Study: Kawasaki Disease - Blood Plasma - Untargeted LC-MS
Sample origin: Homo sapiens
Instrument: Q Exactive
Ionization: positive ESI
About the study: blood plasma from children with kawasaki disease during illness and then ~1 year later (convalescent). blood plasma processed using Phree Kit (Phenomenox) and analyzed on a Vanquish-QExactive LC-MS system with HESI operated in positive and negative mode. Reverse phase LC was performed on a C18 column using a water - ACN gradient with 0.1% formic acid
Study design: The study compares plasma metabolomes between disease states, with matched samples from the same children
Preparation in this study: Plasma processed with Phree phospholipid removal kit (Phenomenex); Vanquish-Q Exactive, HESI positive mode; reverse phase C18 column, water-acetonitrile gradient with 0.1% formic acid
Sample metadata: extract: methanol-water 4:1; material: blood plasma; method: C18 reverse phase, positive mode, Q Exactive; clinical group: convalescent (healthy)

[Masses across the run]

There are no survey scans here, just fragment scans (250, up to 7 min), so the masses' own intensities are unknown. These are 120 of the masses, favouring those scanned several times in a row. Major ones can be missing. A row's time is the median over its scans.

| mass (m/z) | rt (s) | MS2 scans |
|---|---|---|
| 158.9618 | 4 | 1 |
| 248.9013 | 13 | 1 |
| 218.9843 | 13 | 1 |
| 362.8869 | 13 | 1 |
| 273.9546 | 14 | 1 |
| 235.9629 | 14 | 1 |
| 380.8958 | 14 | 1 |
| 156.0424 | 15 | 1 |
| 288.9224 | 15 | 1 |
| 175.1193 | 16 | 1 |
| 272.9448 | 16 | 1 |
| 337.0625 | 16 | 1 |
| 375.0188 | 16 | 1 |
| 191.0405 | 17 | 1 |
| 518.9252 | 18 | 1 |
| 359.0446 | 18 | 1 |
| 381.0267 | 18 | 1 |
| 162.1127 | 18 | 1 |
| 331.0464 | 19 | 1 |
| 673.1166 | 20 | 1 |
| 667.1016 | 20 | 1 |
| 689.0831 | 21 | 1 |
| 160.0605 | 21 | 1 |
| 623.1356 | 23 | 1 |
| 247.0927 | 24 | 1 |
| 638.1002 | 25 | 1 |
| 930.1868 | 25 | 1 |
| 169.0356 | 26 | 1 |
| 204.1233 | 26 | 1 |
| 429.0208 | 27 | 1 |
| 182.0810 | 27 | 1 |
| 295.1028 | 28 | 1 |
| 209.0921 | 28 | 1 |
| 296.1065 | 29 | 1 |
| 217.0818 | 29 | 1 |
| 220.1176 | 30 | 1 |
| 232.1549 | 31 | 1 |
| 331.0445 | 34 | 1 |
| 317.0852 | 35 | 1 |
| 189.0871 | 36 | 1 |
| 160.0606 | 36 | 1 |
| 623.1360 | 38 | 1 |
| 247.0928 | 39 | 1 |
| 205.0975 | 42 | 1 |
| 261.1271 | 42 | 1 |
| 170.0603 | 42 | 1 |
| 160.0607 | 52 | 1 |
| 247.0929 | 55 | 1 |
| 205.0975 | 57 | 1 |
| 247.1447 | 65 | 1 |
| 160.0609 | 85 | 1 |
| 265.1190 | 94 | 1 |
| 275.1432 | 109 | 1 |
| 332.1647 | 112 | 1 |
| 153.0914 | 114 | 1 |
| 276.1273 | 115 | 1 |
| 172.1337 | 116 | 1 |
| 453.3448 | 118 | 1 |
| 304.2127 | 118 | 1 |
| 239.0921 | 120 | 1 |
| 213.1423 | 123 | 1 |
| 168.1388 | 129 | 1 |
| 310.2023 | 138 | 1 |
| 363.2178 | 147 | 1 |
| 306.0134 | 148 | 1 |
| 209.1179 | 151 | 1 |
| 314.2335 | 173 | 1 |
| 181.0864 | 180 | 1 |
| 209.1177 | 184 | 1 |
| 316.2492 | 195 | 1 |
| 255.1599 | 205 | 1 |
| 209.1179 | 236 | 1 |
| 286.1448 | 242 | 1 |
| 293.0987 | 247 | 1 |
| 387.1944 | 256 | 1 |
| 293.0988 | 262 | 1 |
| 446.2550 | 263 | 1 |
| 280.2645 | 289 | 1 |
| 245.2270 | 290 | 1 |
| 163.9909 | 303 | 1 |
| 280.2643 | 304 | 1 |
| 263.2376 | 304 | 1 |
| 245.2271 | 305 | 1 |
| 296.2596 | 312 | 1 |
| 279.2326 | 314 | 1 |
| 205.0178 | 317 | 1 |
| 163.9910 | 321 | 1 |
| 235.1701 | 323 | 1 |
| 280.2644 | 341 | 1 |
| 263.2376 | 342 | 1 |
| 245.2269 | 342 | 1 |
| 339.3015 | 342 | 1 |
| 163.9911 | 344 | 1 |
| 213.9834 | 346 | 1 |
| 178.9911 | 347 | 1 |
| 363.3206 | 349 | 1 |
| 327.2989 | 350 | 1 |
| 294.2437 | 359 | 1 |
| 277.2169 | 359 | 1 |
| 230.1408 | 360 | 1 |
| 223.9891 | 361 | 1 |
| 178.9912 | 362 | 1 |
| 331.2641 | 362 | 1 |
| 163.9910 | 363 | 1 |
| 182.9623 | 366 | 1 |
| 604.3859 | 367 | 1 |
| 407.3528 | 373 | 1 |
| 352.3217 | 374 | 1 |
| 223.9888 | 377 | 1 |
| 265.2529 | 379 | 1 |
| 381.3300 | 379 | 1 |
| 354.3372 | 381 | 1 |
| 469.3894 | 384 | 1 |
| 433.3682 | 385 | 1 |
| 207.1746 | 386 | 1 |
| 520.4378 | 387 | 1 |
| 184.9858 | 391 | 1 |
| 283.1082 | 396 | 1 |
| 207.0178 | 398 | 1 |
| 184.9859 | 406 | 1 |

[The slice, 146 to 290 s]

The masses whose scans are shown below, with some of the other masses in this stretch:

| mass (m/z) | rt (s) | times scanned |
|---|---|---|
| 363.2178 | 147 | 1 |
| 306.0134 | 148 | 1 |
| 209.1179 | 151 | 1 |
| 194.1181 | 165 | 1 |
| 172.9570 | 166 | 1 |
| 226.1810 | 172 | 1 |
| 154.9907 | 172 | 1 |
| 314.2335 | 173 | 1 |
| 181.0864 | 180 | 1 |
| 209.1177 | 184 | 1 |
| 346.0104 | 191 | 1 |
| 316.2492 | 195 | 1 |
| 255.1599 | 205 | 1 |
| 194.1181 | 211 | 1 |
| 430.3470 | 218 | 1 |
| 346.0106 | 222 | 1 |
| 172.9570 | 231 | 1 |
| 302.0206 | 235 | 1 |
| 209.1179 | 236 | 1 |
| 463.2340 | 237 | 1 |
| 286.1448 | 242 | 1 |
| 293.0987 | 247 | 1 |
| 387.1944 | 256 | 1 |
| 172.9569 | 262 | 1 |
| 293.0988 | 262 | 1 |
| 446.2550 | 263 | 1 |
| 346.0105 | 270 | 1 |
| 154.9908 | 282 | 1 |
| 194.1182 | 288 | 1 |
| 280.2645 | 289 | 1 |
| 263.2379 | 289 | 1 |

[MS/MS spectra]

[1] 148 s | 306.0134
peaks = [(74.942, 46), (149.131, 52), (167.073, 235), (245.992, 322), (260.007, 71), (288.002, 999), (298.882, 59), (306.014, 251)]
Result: [M+H]+ of C14H12BrNO2, probably 3-(4-bromophenyl)-3-pyridin-2-ylpropanoic acid, O=C(O)CC(c1ccc(Br)cc1)c1ccccn1.
Peak formulas, by exact mass:
306.014 C14H13BrNO2+ (precursor)
288.002 C14H11BrNO+
260.007 C13H11BrN+
245.992 C12H9BrN+
167.073 C12H9N+•
Possible structures for C14H12BrNO2 [M+H]+ (probability):
3-(4-bromophenyl)-3-pyridin-2-ylpropanoic acid, O=C(O)CC(c1ccc(Br)cc1)c1ccccn1 0.73
3-(3-bromophenyl)-3-pyridin-2-ylpropanoic acid, O=C(O)CC(c1cccc(Br)c1)c1ccccn1 0.04
none of these 0.23

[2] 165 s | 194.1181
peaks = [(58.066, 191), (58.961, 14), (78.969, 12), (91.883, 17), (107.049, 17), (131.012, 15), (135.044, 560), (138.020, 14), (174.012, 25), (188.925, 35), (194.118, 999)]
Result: C11H16NO2+; most likely C11H16NO2 as [M]+. No structure assigned.
Peak formulas, by exact mass:
194.118 C11H16NO2+ (precursor)
135.044 C8H7O2+
58.066 C3H8N+
Possible structures for C11H16NO2 [M]+ (probability):
(4-carboxyphenyl)methyl-trimethylazanium, C[N+](C)(C)Cc1ccc(C(=O)O)cc1 0.48
(3-carboxyphenyl)methyl-trimethylazanium, C[N+](C)(C)Cc1cccc(C(=O)O)c1 0.03
none of these 0.49

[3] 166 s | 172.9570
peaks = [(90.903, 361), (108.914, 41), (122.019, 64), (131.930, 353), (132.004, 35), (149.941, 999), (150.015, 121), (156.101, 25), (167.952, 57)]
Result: Likely inorganic or metal-containing ion.

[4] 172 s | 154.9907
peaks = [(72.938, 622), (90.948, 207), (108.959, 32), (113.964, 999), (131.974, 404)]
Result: Likely inorganic or metal-containing ion.

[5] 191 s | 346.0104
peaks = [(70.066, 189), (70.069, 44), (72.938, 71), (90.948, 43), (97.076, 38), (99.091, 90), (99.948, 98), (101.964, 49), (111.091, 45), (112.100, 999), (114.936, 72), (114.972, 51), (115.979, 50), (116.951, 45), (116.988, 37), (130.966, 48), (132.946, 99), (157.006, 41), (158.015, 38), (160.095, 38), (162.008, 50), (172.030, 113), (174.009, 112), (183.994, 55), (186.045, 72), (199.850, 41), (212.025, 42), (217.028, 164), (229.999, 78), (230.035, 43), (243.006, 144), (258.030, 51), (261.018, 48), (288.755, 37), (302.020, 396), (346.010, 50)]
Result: Mass differences fit CO2 to 302.020. Fragments with one fitting formula: 99.091 C5H11N2+, 70.066 C4H8N+.

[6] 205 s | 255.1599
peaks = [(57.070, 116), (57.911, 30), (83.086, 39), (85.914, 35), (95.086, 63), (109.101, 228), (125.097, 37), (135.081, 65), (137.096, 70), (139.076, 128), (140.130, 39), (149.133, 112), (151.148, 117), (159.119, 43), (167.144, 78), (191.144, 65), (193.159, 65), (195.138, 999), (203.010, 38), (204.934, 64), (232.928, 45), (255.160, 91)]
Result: C14H23O4+; most likely C14H22O4 as [M+H]+. No structure assigned.
Peak formulas, by exact mass:
255.160 C14H23O4+ (precursor)
195.138 C12H19O2+
193.159 C13H21O+
191.144 C13H19O+
167.144 C11H19O+
151.148 C11H19+
149.133 C11H17+
139.076 C8H11O2+
137.096 C9H13O+
135.081 C9H11O+
109.101 C8H13+
95.086 C7H11+
57.070 C4H9+

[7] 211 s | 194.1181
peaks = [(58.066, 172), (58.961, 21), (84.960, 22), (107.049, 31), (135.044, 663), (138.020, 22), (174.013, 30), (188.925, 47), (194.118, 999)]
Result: [M]+ of C11H16NO2; best candidate, uncertain: (4-carboxyphenyl)methyl-trimethylazanium, C[N+](C)(C)Cc1ccc(C(=O)O)cc1.
Peak formulas, by exact mass:
194.118 C11H16NO2+ (precursor)
135.044 C8H7O2+
107.049 C7H7O+
58.066 C3H8N+
Possible structures for C11H16NO2 [M]+ (probability):
(4-carboxyphenyl)methyl-trimethylazanium, C[N+](C)(C)Cc1ccc(C(=O)O)cc1 0.57
(3-carboxyphenyl)methyl-trimethylazanium, C[N+](C)(C)Cc1cccc(C(=O)O)c1 0.06
none of these 0.37

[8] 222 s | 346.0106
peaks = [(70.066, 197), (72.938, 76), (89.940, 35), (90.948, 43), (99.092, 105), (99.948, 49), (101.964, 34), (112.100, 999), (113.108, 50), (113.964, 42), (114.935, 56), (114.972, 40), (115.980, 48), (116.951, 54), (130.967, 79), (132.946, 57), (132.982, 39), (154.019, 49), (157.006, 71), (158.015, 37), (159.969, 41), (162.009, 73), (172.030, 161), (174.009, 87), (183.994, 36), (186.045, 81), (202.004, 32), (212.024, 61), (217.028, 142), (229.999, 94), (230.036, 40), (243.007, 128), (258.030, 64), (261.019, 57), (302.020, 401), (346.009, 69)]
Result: Mass differences fit CO2 to 302.020. Fragments with one fitting formula: 99.092 C5H11N2+, 70.066 C4H8N+.

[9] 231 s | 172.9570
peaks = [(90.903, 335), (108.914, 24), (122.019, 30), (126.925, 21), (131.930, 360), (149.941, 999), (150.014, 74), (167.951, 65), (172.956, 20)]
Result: Likely inorganic or metal-containing ion.

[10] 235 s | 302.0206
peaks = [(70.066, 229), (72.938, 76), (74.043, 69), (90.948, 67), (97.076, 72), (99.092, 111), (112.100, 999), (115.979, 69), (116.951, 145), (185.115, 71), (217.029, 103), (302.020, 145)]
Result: Fragments with one fitting formula: 99.092 C5H11N2+, 97.076 C5H9N2+, 70.066 C4H8N+.

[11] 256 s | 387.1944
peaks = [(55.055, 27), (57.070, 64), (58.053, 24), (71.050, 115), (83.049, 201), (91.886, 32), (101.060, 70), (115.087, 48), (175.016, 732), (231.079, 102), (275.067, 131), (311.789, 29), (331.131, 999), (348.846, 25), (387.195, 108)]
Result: Mass differences fit C4H8 to 331.131. Fragments with one fitting formula: 101.060 C5H9O2+, 83.049 C5H7O+, 71.050 C4H7O+, 57.070 C4H9+. Ranked ion formulas (unconfirmed): C24H28NaO3+, score 0.10.

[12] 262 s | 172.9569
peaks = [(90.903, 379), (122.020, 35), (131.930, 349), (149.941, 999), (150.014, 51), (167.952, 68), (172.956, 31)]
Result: Likely inorganic or metal-containing ion.

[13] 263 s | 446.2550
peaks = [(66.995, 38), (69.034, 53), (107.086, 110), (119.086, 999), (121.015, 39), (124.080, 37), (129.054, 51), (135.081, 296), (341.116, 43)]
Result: C25H36NO6+; most likely C25H32O6 as [M+NH4]+. No structure assigned.
Peak formulas, by exact mass:
135.081 C9H11O+
129.054 C6H9O3+
119.086 C9H11+
107.086 C8H11+
69.034 C4H5O+
Possible structures for C25H32O6 [M+NH4]+ (probability):
Cc1ccc(C2OC(C(O)CO)C3OC(c4ccc(C)c(C)c4)OC(C)C3O2)cc1C 0.13
Cc1ccc(C2OC3COC(c4ccc(C(C)C)cc4)OC3C(C(O)CO)O2)cc1C 0.09
Cc1ccc(C2OCC3OC(c4ccc(C(C)C)cc4)OC(C(O)CO)C3O2)cc1C 0.05
none of these 0.73

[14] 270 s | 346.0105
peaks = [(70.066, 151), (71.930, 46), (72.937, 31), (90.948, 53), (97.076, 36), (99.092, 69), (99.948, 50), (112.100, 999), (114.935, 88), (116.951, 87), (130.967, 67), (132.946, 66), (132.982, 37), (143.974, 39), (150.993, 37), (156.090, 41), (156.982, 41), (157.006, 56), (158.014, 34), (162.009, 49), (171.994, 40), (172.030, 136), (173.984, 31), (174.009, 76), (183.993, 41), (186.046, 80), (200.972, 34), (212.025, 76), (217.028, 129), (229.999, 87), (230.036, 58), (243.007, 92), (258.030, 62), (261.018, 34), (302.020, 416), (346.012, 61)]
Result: Mass differences fit CO2 to 302.020. Fragments with one fitting formula: 99.092 C5H11N2+, 70.066 C4H8N+.

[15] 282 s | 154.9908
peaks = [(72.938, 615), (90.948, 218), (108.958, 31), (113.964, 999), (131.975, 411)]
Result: Likely inorganic or metal-containing ion.

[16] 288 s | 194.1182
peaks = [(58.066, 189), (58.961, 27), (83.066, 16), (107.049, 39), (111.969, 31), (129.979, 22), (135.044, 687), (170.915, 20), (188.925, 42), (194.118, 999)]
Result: [M]+ of C11H16NO2; best candidate, uncertain: (4-carboxyphenyl)methyl-trimethylazanium, C[N+](C)(C)Cc1ccc(C(=O)O)cc1.
Peak formulas, by exact mass:
194.118 C11H16NO2+ (precursor)
135.044 C8H7O2+
107.049 C7H7O+
58.066 C3H8N+
Possible structures for C11H16NO2 [M]+ (probability):
(4-carboxyphenyl)methyl-trimethylazanium, C[N+](C)(C)Cc1ccc(C(=O)O)cc1 0.58
(3-carboxyphenyl)methyl-trimethylazanium, C[N+](C)(C)Cc1cccc(C(=O)O)c1 0.06
none of these 0.36

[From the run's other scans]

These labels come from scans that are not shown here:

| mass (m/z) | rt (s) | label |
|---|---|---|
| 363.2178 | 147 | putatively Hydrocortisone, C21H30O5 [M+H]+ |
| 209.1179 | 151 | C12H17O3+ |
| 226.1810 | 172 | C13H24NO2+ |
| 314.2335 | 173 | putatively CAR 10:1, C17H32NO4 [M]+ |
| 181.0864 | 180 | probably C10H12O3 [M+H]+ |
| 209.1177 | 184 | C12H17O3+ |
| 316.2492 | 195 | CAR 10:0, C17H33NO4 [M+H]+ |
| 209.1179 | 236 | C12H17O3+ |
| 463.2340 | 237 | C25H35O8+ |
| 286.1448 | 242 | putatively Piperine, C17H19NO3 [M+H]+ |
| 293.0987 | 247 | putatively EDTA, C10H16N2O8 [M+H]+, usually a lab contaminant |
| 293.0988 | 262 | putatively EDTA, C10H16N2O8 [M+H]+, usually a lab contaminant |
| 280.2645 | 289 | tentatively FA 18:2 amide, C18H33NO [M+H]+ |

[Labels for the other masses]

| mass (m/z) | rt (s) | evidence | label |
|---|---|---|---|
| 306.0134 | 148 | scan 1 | likely 3-(4-bromophenyl)-3-pyridin-2-ylpropanoic acid, C14H12BrNO2 [M+H]+ |
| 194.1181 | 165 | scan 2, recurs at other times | probably C11H16NO2 [M]+ (perhaps background, or a peak's tail) |
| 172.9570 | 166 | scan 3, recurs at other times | probably an inorganic or metal-containing ion (perhaps background, or a peak's tail) |
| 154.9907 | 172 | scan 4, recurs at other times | probably an inorganic or metal-containing ion (perhaps background, or a peak's tail) |
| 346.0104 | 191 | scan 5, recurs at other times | unknown (perhaps background, or a peak's tail) |
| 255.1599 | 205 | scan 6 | probably C14H22O4 [M+H]+ |
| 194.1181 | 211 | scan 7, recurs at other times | tentatively (4-carboxyphenyl)methyl-trimethylazanium, C11H16NO2 [M]+, usually a lab contaminant (perhaps background, or a peak's tail) |
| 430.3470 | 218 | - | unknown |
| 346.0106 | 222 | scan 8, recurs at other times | unknown (perhaps background, or a peak's tail) |
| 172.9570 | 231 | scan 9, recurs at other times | probably an inorganic or metal-containing ion (perhaps background, or a peak's tail) |
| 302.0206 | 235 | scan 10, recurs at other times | unknown (perhaps background, or a peak's tail) |
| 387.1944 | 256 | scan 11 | unknown |
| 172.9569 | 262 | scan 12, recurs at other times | probably an inorganic or metal-containing ion (perhaps background, or a peak's tail) |
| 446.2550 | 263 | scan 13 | probably C25H32O6 [M+NH4]+ |
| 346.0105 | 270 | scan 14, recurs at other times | unknown (perhaps background, or a peak's tail) |
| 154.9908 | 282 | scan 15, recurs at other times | probably an inorganic or metal-containing ion (perhaps background, or a peak's tail) |
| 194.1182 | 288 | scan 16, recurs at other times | tentatively (4-carboxyphenyl)methyl-trimethylazanium, C11H16NO2 [M]+, usually a lab contaminant (perhaps background, or a peak's tail) |
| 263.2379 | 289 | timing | probably [M+H-NH3]+ of the molecule that gives 280.2645 (tentatively FA 18:2 amide) |

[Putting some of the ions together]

- At 289 s, 2 masses probably come from one molecule, tentatively FA 18:2 amide (C18H33NO): 280.2645 [M+H]+ and 263.2379 [M+H-NH3]+.